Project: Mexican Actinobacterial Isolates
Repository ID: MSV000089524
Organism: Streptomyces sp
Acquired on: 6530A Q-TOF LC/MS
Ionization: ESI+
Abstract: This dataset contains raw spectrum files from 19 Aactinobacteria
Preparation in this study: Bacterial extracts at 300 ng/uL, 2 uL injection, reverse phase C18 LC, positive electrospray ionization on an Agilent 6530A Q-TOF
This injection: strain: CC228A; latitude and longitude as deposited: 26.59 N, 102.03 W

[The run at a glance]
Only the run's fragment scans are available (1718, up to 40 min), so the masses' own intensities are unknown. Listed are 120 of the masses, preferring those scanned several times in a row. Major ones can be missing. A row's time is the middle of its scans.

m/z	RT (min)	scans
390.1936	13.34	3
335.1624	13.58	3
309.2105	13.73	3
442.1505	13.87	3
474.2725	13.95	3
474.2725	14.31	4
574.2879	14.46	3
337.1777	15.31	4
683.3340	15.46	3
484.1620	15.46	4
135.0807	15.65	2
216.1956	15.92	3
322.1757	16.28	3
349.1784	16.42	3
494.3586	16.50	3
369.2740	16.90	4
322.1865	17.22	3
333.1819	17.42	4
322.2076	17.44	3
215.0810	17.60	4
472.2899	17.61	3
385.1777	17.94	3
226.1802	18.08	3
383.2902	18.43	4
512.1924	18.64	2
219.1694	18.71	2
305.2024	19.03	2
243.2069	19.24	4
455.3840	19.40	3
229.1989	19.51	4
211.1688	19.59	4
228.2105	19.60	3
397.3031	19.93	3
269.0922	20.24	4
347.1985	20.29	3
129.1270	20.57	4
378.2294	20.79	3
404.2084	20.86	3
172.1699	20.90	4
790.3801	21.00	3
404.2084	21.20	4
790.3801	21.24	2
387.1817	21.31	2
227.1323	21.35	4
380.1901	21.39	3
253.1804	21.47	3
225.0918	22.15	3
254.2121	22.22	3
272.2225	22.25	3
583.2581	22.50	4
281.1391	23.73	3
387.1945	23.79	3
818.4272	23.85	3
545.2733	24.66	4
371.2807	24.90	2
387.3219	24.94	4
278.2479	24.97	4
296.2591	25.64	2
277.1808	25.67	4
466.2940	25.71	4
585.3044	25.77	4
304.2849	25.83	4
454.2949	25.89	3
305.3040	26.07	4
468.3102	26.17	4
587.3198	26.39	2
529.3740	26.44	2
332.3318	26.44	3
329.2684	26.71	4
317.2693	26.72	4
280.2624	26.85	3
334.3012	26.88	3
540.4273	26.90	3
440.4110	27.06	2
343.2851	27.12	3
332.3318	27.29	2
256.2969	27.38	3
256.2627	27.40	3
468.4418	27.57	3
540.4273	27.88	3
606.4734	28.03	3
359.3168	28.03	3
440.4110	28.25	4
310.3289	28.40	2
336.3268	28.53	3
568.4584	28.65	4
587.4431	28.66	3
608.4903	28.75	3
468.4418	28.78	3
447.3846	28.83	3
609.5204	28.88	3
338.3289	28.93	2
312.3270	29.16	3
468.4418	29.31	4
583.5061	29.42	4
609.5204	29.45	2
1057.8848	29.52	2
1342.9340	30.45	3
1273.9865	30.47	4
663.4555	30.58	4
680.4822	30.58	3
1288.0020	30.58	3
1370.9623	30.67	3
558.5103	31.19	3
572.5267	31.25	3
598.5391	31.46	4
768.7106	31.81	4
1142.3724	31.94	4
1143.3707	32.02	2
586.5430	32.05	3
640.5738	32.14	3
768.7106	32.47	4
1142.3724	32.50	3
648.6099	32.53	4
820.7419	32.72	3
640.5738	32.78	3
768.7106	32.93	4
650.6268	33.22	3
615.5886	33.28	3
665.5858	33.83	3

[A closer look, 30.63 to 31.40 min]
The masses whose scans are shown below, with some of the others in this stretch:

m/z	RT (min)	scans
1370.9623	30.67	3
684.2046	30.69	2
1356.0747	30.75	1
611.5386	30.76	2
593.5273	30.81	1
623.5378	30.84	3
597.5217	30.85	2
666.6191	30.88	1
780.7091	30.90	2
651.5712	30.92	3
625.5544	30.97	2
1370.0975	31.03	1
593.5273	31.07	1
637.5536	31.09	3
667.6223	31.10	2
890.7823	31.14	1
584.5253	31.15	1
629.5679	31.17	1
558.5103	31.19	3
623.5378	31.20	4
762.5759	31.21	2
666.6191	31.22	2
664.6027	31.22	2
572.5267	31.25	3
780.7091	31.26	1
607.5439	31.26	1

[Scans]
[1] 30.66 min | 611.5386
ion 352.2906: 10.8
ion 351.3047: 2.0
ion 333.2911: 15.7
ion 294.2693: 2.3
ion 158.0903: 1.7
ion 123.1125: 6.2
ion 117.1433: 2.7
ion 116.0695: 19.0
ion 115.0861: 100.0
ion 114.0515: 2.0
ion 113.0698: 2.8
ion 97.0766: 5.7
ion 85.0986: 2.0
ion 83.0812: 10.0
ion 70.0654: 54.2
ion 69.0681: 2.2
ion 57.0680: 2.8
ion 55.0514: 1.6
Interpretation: Ion C36H71N2O5+, likely [M+H]+ of C36H70N2O5; structure open.
Ranked candidates for C36H70N2O5 [M+H]+:
  0.09 CCCCCCCCCCCCCCCC(=O)OC(CCCCCCC)CCCCCCC(=O)NC(CCCN)C(=O)O
  0.06 CCCCCCCCCCCCCCCC(=O)OC(CCCCCCCCCCCC)CC(=O)NC(CCCN)C(=O)O (in silico)
  0.85 not listed
Fragment ions:
  333.2911 C21H37N2O+
  116.0695 C5H10NO2+
  115.0861 C5H11N2O+
  97.0766 C5H9N2+
  70.0654 C4H8N+

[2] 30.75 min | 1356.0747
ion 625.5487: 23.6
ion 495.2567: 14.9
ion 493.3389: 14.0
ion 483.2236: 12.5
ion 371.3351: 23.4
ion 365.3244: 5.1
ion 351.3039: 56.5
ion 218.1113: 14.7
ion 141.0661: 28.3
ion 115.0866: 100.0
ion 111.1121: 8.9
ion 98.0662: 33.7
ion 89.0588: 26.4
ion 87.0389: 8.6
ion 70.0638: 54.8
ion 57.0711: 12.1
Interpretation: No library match. No formula scored well. Low-mass fragments fit 115.0866 C5H11N2O+, 89.0588 C4H9O2+, 70.0638 C4H8N+, 57.0711 C4H9+. Commonly read as 89.0588 (polyethylene glycol unit), 70.0638 (proline immonium), though other structures fit.

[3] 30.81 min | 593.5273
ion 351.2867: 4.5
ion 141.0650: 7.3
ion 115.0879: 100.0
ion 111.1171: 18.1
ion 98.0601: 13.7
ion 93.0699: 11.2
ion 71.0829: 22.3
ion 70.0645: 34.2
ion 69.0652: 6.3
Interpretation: Tentative composition C36H69N2O4+.
Ranked candidates for C36H68N2O4 [M+H]+:
  0.12 CCCCCCCCCCCCCCCC(=O)OC(CCCCCCCCCCCC)CC(=O)NC1CCCNC1=O (in silico)
  0.88 not listed
Fragment ions:
  351.2867 C22H39O3+
  141.0650 C6H9N2O2+
  115.0879 C5H11N2O+
  111.1171 C8H15+
  98.0601 C5H8NO+
  93.0699 C7H9+
  70.0645 C4H8N+

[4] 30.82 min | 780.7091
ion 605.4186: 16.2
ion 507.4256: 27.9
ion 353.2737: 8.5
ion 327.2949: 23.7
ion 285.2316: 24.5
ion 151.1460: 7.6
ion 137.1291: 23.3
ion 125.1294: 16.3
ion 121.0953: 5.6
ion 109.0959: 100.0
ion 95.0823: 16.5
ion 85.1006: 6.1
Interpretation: Tentative composition C48H94NO6+. Much of the strong signal is not assigned to this ion.

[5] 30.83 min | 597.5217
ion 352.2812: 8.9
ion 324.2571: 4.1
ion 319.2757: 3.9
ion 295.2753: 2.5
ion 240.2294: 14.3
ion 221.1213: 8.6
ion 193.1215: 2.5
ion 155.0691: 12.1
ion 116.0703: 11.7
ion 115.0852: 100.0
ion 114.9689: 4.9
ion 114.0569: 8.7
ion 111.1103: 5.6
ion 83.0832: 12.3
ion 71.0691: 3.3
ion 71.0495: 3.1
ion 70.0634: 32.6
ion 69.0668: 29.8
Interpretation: Tentative composition C35H69N2O5+. Likely class: Carboxylic acids and derivatives.
Ranked candidates for C35H68N2O5 [M+H]+:
  0.17 5-amino-2-(9-decanoyloxyicosanoylamino)pentanoic acid, CCCCCCCCCCCC(CCCCCCCC(=O)NC(CCCN)C(=O)O)OC(=O)CCCCCCCCC
  0.13 5-amino-2-(9-undecanoyloxynonadecanoylamino)pentanoic acid, CCCCCCCCCCC(=O)OC(CCCCCCCCCC)CCCCCCCC(=O)NC(CCCN)C(=O)O
  0.08 5-amino-2-(7-nonadecanoyloxyundecanoylamino)pentanoic acid, CCCCCCCCCCCCCCCCCCC(=O)OC(CCCC)CCCCCC(=O)NC(CCCN)C(=O)O
  0.07 CCCCCCCCCCCCCCCCC(=O)OC(CCCCCC)CCCCCC(=O)NC(CCCN)C(=O)O
  0.07 5-amino-2-(9-dodecanoyloxyoctadecanoylamino)pentanoic acid, CCCCCCCCCCCC(=O)OC(CCCCCCCCC)CCCCCCCC(=O)NC(CCCN)C(=O)O
  0.48 not listed
Fragment ions:
  352.2812 C21H38NO3+
  155.0691 C8H11O3+
  116.0703 C5H10NO2+
  115.0852 C5H11N2O+
  114.0569 C5H8NO2+
  70.0634 C4H8N+

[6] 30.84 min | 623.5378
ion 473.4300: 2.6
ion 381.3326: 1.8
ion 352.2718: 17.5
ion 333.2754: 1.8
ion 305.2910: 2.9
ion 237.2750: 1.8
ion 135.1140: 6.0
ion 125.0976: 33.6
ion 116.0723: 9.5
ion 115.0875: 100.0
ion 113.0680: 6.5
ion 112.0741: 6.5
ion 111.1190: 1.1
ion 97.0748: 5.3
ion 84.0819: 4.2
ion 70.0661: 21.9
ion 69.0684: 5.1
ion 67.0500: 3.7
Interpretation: Tentative composition C37H71N2O5+.
Ranked candidates for C37H70N2O5 [M+H]+:
  0.07 CCCCCCCCC=CCCCC(CCCCCCCC(=O)NC(CCCN)C(=O)O)OC(=O)CCCCCCCCC
  0.05 CCCCCCC=CCCCCCCCC(=O)OC(CCCCCCCC)CCCCCCC(=O)NC(CCCN)C(=O)O
  0.04 CCCCCCCCC=CCCCCCCCCCCCC(=O)OC(CCC)CCCCCC(=O)NC(CCCN)C(=O)O
  0.03 CCCCCC=CCCCCCCCC(=O)OC(CCCCCCCC)CCCCCCCC(=O)NC(CCCN)C(=O)O
  0.81 not listed
Fragment ions:
  135.1140 C5H15N2O2+
  125.0976 C8H13O+
  116.0723 C5H10NO2+
  115.0875 C5H11N2O+
  112.0741 C6H10NO+
  97.0748 C5H9N2+
  84.0819 C5H10N+
  70.0661 C4H8N+
  69.0684 C5H9+

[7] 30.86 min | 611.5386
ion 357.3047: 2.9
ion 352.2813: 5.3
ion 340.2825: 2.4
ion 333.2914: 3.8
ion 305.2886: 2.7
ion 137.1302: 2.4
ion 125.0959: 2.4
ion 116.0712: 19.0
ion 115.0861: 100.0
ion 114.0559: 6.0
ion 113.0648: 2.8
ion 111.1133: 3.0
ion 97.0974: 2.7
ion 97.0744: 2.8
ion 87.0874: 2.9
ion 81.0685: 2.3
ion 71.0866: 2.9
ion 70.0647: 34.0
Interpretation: Ion C36H71N2O5+, likely [M+H]+ of C36H70N2O5; structure open. Likely class: Carboxylic acids and derivatives.
Ranked candidates for C36H70N2O5 [M+H]+:
  0.09 CCCCCCCCCCCCCCCC(=O)OC(CCCCCCC)CCCCCCC(=O)NC(CCCN)C(=O)O
  0.06 CCCCCCCCCCCCCCCC(=O)OC(CCCCCCCCCCCC)CC(=O)NC(CCCN)C(=O)O (in silico)
  0.85 not listed
Fragment ions:
  352.2813 C21H38NO3+
  116.0712 C5H10NO2+
  115.0861 C5H11N2O+
  114.0559 C5H8NO2+
  70.0647 C4H8N+

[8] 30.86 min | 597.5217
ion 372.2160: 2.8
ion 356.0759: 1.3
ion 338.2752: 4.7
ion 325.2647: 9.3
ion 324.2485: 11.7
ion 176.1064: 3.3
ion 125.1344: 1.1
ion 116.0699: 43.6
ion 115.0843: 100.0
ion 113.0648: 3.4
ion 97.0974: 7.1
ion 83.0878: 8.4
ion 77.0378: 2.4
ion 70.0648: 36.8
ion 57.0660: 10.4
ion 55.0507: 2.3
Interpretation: Tentative composition C35H69N2O5+. This scan alone may not settle the call.

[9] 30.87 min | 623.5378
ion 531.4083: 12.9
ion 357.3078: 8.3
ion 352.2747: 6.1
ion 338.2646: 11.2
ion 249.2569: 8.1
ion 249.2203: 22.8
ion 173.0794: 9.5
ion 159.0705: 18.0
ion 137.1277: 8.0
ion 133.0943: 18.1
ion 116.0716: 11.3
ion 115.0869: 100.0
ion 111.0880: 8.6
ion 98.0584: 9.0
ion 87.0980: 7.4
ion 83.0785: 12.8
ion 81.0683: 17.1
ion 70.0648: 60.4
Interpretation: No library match. No formula scored well. Low-mass fragments fit 116.0716 C5H10NO2+, 115.0869 C5H11N2O+, 70.0648 C4H8N+. Commonly read as 70.0648 (proline immonium), though other structures fit.

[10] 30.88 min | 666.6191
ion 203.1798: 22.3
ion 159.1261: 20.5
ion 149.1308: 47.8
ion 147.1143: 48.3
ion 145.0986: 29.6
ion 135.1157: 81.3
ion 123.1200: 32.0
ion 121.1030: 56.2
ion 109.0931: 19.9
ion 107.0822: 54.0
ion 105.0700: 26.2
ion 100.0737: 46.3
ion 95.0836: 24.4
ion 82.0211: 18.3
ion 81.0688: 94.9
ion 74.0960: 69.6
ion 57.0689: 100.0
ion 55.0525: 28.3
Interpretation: Tentative composition C45H80NO2+.
Fragment ions:
  203.1798 C15H23+
  149.1308 C11H17+
  135.1157 C10H15+
  121.1030 C9H13+
  105.0700 C8H9+
  81.0688 C6H9+
  57.0689 C4H9+
  55.0525 C4H7+

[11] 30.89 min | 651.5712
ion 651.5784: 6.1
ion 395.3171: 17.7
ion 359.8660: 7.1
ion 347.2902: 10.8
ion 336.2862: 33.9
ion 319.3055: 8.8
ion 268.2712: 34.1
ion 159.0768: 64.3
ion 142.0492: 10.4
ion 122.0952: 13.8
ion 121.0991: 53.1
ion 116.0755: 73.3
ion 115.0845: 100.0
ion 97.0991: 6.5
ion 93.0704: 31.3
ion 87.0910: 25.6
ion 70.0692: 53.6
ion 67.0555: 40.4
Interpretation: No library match. No formula scored well. Low-mass fragments fit 87.0910 C4H11N2+, 67.0555 C5H7+.

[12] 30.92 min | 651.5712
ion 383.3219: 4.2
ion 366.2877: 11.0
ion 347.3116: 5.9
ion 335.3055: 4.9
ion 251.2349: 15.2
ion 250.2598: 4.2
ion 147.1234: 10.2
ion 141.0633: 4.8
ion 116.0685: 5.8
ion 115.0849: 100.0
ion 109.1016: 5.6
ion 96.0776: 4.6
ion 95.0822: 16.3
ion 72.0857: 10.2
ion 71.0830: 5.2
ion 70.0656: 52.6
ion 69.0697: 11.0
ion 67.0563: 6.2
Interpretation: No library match. No formula scored well. Low-mass fragments fit 147.1234 C5H15N4O+, 115.0849 C5H11N2O+, 70.0656 C4H8N+, 69.0697 C5H9+. Commonly read as 70.0656 (proline immonium), though other structures fit.

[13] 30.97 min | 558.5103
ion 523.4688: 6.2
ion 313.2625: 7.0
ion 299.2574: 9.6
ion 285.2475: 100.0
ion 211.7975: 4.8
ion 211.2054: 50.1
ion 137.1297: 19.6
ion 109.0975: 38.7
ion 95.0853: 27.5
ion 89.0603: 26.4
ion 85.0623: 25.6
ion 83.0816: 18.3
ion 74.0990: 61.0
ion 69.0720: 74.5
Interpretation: Composition C33H68NO5+; not identified further. Much of the strong signal is not assigned to this ion.

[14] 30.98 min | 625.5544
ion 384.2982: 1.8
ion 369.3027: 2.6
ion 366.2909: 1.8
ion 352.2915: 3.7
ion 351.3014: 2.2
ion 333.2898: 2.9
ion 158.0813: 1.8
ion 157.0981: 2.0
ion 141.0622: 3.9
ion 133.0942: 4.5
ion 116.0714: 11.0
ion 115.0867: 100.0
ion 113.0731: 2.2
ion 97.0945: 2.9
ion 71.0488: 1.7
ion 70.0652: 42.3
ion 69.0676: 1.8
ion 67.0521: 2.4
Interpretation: Ion C37H73N2O5+, likely [M+H]+ of C37H72N2O5; structure open. Likely class: Carboxylic acids and derivatives.
Ranked candidates for C37H72N2O5 [M+H]+:
  0.20 CCCCCCCCCCCCCCCC(=O)OC(CCCCCCCCCCCCC)CC(=O)NC(CCCN)C(=O)O
  0.05 CCCCCCCCCCCCCCCC(=O)OC(CCCCCCCC)CCCCCCC(=O)NC(CCCN)C(=O)O
  0.75 not listed
Fragment ions:
  116.0714 C5H10NO2+
  115.0867 C5H11N2O+
  70.0652 C4H8N+

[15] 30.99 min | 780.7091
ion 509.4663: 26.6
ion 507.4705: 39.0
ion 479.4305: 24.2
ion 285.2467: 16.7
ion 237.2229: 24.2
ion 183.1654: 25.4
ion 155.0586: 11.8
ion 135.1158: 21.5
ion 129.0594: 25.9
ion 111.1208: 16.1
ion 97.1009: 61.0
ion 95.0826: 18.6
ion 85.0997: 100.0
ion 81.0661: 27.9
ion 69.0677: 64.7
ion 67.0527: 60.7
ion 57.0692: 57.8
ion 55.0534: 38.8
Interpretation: Tentative composition C48H94NO6+.
Fragment ions:
  237.2229 C16H29O+
  135.1158 C10H15+
  97.1009 C7H13+
  85.0997 C6H13+
  67.0527 C5H7+
  57.0692 C4H9+
  55.0534 C4H7+

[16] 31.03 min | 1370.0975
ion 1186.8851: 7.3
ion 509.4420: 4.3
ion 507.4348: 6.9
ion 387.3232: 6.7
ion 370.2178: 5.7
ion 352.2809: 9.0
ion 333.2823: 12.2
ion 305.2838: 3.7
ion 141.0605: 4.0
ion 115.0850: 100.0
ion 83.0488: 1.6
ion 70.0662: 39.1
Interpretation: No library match. No formula scored well. Low-mass fragments fit 115.0850 C5H11N2O+, 70.0662 C4H8N+. Commonly read as 70.0662 (proline immonium), though other structures fit.

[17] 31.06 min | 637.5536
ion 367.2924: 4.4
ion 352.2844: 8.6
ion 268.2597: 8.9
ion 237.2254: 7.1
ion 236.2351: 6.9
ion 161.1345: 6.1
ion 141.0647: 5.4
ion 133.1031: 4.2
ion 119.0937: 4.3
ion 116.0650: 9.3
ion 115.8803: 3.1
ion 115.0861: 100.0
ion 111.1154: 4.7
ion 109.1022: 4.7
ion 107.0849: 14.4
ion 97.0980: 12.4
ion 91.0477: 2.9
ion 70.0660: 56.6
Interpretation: Tentative composition C38H73N2O5+.
Ranked candidates for C38H72N2O5 [M+H]+:
  0.12 CCCCCCCCCC=CCCCCCCCC(=O)OC(CCCCCC)CCCCCCC(=O)NC(CCCN)C(=O)O
  0.08 CCCCCCCCC=CCCCCCCCC(=O)OC(CCCCCCC)CCCCCCC(=O)NC(CCCN)C(=O)O
  0.07 CCCCCC=CCCCCCCCC(=O)OC(CCCCCCCCC)CCCCCCCC(=O)NC(CCCN)C(=O)O
  0.06 CCCCCCCC=CCCCCCCCC(=O)OC(CCCCCCCC)CCCCCCC(=O)NC(CCCN)C(=O)O
  0.06 CCCCCCC=CCCCCCCCC(=O)OC(CCCCCCCC)CCCCCCCC(=O)NC(CCCN)C(=O)O
  0.61 not listed
Fragment ions:
  367.2924 C21H39N2O3+
  352.2844 C21H38NO3+
  236.2351 C16H30N+
  161.1345 C12H17+
  141.0647 C6H9N2O2+
  133.1031 C10H13+
  115.0861 C5H11N2O+
  111.1154 C8H15+
  109.1022 C8H13+
  107.0849 C8H11+
  70.0660 C4H8N+

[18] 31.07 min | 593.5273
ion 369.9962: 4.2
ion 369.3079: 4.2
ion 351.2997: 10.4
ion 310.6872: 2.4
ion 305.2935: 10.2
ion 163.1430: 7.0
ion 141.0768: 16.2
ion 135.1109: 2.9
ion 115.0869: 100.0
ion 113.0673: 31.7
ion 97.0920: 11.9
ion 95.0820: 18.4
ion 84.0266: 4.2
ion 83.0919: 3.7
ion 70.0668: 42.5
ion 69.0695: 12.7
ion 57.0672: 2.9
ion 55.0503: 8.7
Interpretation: Composition C36H69N2O4+; not identified further. Another ion of the same compound would help confirm this.
Fragment ions:
  369.3079 C21H41N2O3+
  351.2997 C21H39N2O2+
  305.2935 C20H37N2+
  163.1430 C7H19N2O2+
  115.0869 C5H11N2O+
  70.0668 C4H8N+
  69.0695 C5H9+

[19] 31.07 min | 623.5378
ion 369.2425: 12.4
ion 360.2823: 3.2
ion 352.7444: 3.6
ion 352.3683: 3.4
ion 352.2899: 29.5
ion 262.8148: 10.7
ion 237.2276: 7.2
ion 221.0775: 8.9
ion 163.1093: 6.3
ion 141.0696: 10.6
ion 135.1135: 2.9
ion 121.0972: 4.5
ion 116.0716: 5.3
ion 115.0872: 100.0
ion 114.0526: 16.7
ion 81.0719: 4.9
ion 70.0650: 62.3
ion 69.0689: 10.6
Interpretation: Tentative composition C37H71N2O5+.
Ranked candidates for C37H70N2O5 [M+H]+:
  0.12 CCCCCCCCC=CCCCC(CCCCCCCC(=O)NC(CCCN)C(=O)O)OC(=O)CCCCCCCCC
  0.05 CCCCCCCCC=CCCCCCCCCCCCC(=O)OC(CCC)CCCCCC(=O)NC(CCCN)C(=O)O
  0.04 CCCCCC=CCCCCCCCC(=O)OC(CCCCCCCC)CCCCCCCC(=O)NC(CCCN)C(=O)O
  0.04 CCCCC=CCCCCCCCC(=O)OC(CCCCCCCCC)CCCCCCCC(=O)NC(CCCN)C(=O)O
  0.75 not listed
Fragment ions:
  369.2425 C19H33N2O5+
  163.1093 C6H15N2O3+
  141.0696 C11H9+
  121.0972 C4H13N2O2+
  116.0716 C5H10NO2+
  115.0872 C5H11N2O+
  70.0650 C4H8N+
  69.0689 C5H9+

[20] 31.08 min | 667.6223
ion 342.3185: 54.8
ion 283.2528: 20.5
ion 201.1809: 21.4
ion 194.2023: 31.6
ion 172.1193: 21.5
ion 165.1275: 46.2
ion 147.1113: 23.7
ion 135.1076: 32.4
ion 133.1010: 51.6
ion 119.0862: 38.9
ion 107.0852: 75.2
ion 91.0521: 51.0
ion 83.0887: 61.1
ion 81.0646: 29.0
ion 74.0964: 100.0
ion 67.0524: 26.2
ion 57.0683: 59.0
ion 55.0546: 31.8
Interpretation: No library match. No formula scored well. Low-mass fragments fit 147.1113 C6H15N2O2+, 74.0964 C4H12N+, 57.0683 C4H9+, 55.0546 C4H7+.

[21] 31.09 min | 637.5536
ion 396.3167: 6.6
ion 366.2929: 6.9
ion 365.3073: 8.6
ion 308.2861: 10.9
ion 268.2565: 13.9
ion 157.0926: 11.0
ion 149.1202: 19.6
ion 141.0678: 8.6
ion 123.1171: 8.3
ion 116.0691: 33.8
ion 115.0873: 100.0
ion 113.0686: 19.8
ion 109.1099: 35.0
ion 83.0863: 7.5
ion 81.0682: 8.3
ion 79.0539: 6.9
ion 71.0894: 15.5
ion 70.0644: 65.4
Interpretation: Ion C38H73N2O5+, likely [M+H]+ of C38H72N2O5; structure open.
Ranked candidates for C38H72N2O5 [M+H]+:
  0.15 CCCCCCCCC=CCCCC(CCCCCCCC(=O)NC(CCCN)C(=O)O)OC(=O)CCCCCCCCCC
  0.14 CCCCCCCCC=CCCCCCCCCCCCC(=O)OC(CCCC)CCCCCC(=O)NC(CCCN)C(=O)O
  0.07 CCCCC=CCCCCCCCC(=O)OC(CCCCCCCCCC)CCCCCCCC(=O)NC(CCCN)C(=O)O
  0.05 CCCCCCCCC=CCCCCCCCCCC(=O)OC(CCCCCC)CCCCCC(=O)NC(CCCN)C(=O)O
  0.05 CCCCCC=CCCCCCCCC(=O)OC(CCCCCCCCC)CCCCCCCC(=O)NC(CCCN)C(=O)O
  0.54 not listed
Fragment ions:
  365.3073 C23H41O3+
  141.0678 C6H9N2O2+
  123.1171 C9H15+
  116.0691 C5H10NO2+
  115.0873 C5H11N2O+
  83.0863 C6H11+
  81.0682 C6H9+
  79.0539 C6H7+
  70.0644 C4H8N+

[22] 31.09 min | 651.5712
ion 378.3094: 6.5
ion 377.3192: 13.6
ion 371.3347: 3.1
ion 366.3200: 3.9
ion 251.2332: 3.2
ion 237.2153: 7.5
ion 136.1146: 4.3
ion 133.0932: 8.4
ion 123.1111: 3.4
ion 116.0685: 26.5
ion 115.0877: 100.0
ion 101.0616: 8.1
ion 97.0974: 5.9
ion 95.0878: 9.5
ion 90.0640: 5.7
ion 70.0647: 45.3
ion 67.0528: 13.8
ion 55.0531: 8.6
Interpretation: [M+H]+ of C39H74N2O5; a weak lead is CCCCCCCCC=CCCCCCCCCCCCC(=O)OC(CCCCC)CCCCCC(=O)NC(CCCN)C(=O)O or something close to it. Likely class: Carboxylic acids and derivatives.
Fragment ions:
  377.3192 C23H41N2O2+
  115.0877 C5H11N2O+
  101.0616 C5H9O2+
  70.0647 C4H8N+
  67.0528 C5H7+
  55.0531 C4H7+

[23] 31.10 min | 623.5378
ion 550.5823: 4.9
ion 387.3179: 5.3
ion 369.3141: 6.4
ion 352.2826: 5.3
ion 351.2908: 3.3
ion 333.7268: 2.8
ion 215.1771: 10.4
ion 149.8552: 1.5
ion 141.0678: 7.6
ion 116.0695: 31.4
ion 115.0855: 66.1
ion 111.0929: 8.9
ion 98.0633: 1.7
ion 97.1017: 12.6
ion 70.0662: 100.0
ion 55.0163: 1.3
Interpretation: Ion C37H71N2O5+, likely [M+H]+ of C37H70N2O5; structure open.
Ranked candidates for C37H70N2O5 [M+H]+:
  0.12 CCCCCCC=CCCCCCCCC(=O)OC(CCCCCCCCCCCCC)CC(=O)NC(CCCN)C(=O)O (in silico)
  0.10 CCCCCCC=CCCCCCCCC(=O)OC(CCCCCCCC)CCCCCCC(=O)NC(CCCN)C(=O)O
  0.03 CCCCCCC=CCCCCCCCC(=O)OC(CCCCCCC)CCCCCCCC(=O)NC(CCCN)C(=O)O (in silico)
  0.75 not listed
Fragment ions:
  387.3179 C21H43N2O4+
  369.3141 C21H41N2O3+
  352.2826 C21H38NO3+
  141.0678 C6H9N2O2+
  116.0695 C5H10NO2+
  115.0855 C5H11N2O+
  111.0929 C6H11N2+
  97.1017 C7H13+
  70.0662 C4H8N+

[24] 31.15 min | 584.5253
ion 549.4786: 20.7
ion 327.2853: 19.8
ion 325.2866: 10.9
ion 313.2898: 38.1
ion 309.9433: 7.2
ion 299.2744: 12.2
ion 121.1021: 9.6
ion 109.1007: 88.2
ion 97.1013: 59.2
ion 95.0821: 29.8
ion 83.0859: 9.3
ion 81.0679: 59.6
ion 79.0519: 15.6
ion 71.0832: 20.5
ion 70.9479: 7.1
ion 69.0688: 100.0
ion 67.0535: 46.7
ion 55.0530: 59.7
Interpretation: Tentative composition C35H70NO5+.
Fragment ions:
  313.2898 C23H37+
  299.2744 C22H35+
  121.1021 C9H13+
  109.1007 C8H13+
  97.1013 C7H13+
  83.0859 C6H11+
  69.0688 C5H9+
  67.0535 C5H7+
  55.0530 C4H7+

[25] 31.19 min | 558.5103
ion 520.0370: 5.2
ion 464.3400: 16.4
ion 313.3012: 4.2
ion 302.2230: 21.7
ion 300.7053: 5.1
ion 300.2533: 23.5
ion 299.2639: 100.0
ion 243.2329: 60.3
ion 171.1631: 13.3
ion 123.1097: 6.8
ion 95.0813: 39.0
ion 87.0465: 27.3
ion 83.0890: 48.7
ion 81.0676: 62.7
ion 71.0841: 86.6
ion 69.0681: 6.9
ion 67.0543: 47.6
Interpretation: Tentative composition C33H68NO5+.
Fragment ions:
  300.2533 C17H34NO3+
  243.2329 C15H31O2+
  71.0841 C5H11+
  69.0681 C5H9+
  67.0543 C5H7+

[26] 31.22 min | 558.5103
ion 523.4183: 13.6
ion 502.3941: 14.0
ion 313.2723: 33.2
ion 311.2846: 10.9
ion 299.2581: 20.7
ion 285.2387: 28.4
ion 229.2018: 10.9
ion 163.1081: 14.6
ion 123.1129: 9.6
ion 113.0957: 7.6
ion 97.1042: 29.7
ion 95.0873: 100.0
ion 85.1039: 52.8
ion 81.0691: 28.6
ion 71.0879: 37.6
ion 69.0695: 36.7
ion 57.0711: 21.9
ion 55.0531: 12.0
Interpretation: Tentative composition C33H68NO5+.
Fragment ions:
  313.2723 C19H37O3+
  299.2581 C18H35O3+
  113.0957 C7H13O+
  95.0873 C7H11+
  81.0691 C6H9+
  69.0695 C5H9+
  57.0711 C4H9+
  55.0531 C4H7+

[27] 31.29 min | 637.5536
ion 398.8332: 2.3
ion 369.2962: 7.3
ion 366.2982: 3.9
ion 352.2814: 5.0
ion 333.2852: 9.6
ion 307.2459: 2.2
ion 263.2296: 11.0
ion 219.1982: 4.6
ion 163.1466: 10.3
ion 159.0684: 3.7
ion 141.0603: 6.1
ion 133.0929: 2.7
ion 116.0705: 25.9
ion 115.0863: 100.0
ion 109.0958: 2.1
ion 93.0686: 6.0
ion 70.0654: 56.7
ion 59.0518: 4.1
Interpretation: Ion C38H73N2O5+, likely [M+H]+ of C38H72N2O5; structure open. Likely class: Carboxylic acids and derivatives.
Fragment ions:
  369.2962 C22H41O4+
  352.2814 C21H38NO3+
  163.1466 C12H19+
  116.0705 C5H10NO2+
  115.0863 C5H11N2O+
  93.0686 C7H9+
  70.0654 C4H8N+

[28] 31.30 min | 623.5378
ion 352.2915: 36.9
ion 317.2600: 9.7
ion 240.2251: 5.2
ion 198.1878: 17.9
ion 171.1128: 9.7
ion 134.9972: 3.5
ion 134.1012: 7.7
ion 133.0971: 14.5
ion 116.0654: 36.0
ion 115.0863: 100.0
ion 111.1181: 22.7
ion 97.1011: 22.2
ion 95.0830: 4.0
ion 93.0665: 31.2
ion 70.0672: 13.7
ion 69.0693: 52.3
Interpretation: [M+H]+ of C37H70N2O5; a weak lead is CCCCCCCCCC=CCCCCCCCC(=O)OC(CCCCCC)CCCCCC(=O)NC(CCCN)C(=O)O or something close to it.
Ranked candidates for C37H70N2O5 [M+H]+:
  0.18 CCCCCCCCCC=CCCCCCCCC(=O)OC(CCCCCC)CCCCCC(=O)NC(CCCN)C(=O)O
  0.15 CCCCCCCCC=CCCCCCCCCCC(=O)OC(CCCCC)CCCCCC(=O)NC(CCCN)C(=O)O
  0.07 CCCCCCC=CCCCCCCCC(=O)OC(CCCCCCCC)CCCCCCC(=O)NC(CCCN)C(=O)O
  0.05 CCCCCCCCC=CCCCC(CCCCCCCC(=O)NC(CCCN)C(=O)O)OC(=O)CCCCCCCCC
  0.05 CCCCCCCCC=CCCCCCCCC(=O)OC(CCCCCC)CCCCCCC(=O)NC(CCCN)C(=O)O
  0.50 not listed
Fragment ions:
  317.2600 C20H33N2O+
  198.1878 C12H24NO+
  171.1128 C8H15N2O2+
  133.0971 C5H13N2O2+
  115.0863 C5H11N2O+
  111.1181 C8H15+
  97.1011 C7H13+
  93.0665 C2H9N2O2+
  69.0693 C5H9+

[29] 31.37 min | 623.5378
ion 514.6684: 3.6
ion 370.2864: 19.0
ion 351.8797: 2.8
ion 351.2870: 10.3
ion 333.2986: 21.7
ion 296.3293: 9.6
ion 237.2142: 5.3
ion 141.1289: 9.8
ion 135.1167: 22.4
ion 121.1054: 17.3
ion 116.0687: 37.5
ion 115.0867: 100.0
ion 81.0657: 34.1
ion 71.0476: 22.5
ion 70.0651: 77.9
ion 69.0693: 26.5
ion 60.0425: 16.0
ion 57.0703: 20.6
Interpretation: Ion C37H71N2O5+, likely [M+H]+ of C37H70N2O5; structure open.
Ranked candidates for C37H70N2O5 [M+H]+:
  0.17 CCCCCCCCC=CCCCC(CCCCCCCC(=O)NC(CCCN)C(=O)O)OC(=O)CCCCCCCCC
  0.15 CCCCCCCCC=CCCCCCCCCCCCC(=O)OC(CCC)CCCCCC(=O)NC(CCCN)C(=O)O
  0.08 CCCCC=CCCCCCCCC(=O)OC(CCCCCCCCC)CCCCCCCC(=O)NC(CCCN)C(=O)O
  0.08 CCCCCC=CCCCCCCCC(=O)OC(CCCCCCCC)CCCCCCCC(=O)NC(CCCN)C(=O)O
  0.06 CCCCCCC=CCCCCCCCC(=O)OC(CCCCCCCC)CCCCCCC(=O)NC(CCCN)C(=O)O
  0.46 not listed
Fragment ions:
  333.2986 C19H41O4+
  296.3293 C20H42N+
  141.1289 C9H17O+
  135.1167 C10H15+
  115.0867 C5H11N2O+
  71.0476 C4H7O+
  70.0651 C4H8N+
  69.0693 C5H9+
  57.0703 C4H9+

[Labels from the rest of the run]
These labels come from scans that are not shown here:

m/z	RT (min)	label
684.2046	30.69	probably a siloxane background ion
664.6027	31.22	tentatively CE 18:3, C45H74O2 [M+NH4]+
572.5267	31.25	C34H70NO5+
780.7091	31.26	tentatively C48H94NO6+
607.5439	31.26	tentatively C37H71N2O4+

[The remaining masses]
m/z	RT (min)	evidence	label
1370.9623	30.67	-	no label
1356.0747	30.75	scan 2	no label
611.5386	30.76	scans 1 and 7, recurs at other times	probably C36H70N2O5 [M+H]+ (perhaps background, or a peak's tail)
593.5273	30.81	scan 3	tentatively C36H69N2O4+
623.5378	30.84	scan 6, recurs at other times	tentatively C37H71N2O5+ (perhaps background, or a peak's tail)
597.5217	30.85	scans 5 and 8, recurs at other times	tentatively C35H69N2O5+ (perhaps background, or a peak's tail)
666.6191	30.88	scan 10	tentatively C45H80NO2+
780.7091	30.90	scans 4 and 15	tentatively C48H94NO6+ (the spectrum may be mixed)
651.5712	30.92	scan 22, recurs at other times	tentatively CCCCCCCCC=CCCCCCCCCCCCC(=O)OC(CCCCC)CCCCCC(=O)NC(CCCN)C(=O)O or an isomer, C39H74N2O5 [M+H]+ (perhaps background, or a peak's tail)
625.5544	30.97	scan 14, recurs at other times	probably C37H72N2O5 [M+H]+ (perhaps background, or a peak's tail)
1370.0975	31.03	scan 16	no label
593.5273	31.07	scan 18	probably C36H69N2O4+
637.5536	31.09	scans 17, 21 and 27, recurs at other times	probably C38H72N2O5 [M+H]+ (perhaps background, or a peak's tail)
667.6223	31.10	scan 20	no label
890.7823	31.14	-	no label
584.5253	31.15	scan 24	tentatively C35H70NO5+
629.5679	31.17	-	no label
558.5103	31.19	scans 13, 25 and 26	probably C33H68NO5+ (the spectrum may be mixed)
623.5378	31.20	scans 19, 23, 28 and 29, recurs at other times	tentatively CCCCCCCCCC=CCCCCCCCC(=O)OC(CCCCCC)CCCCCC(=O)NC(CCCN)C(=O)O or an isomer, C37H70N2O5 [M+H]+ (perhaps background, or a peak's tail)
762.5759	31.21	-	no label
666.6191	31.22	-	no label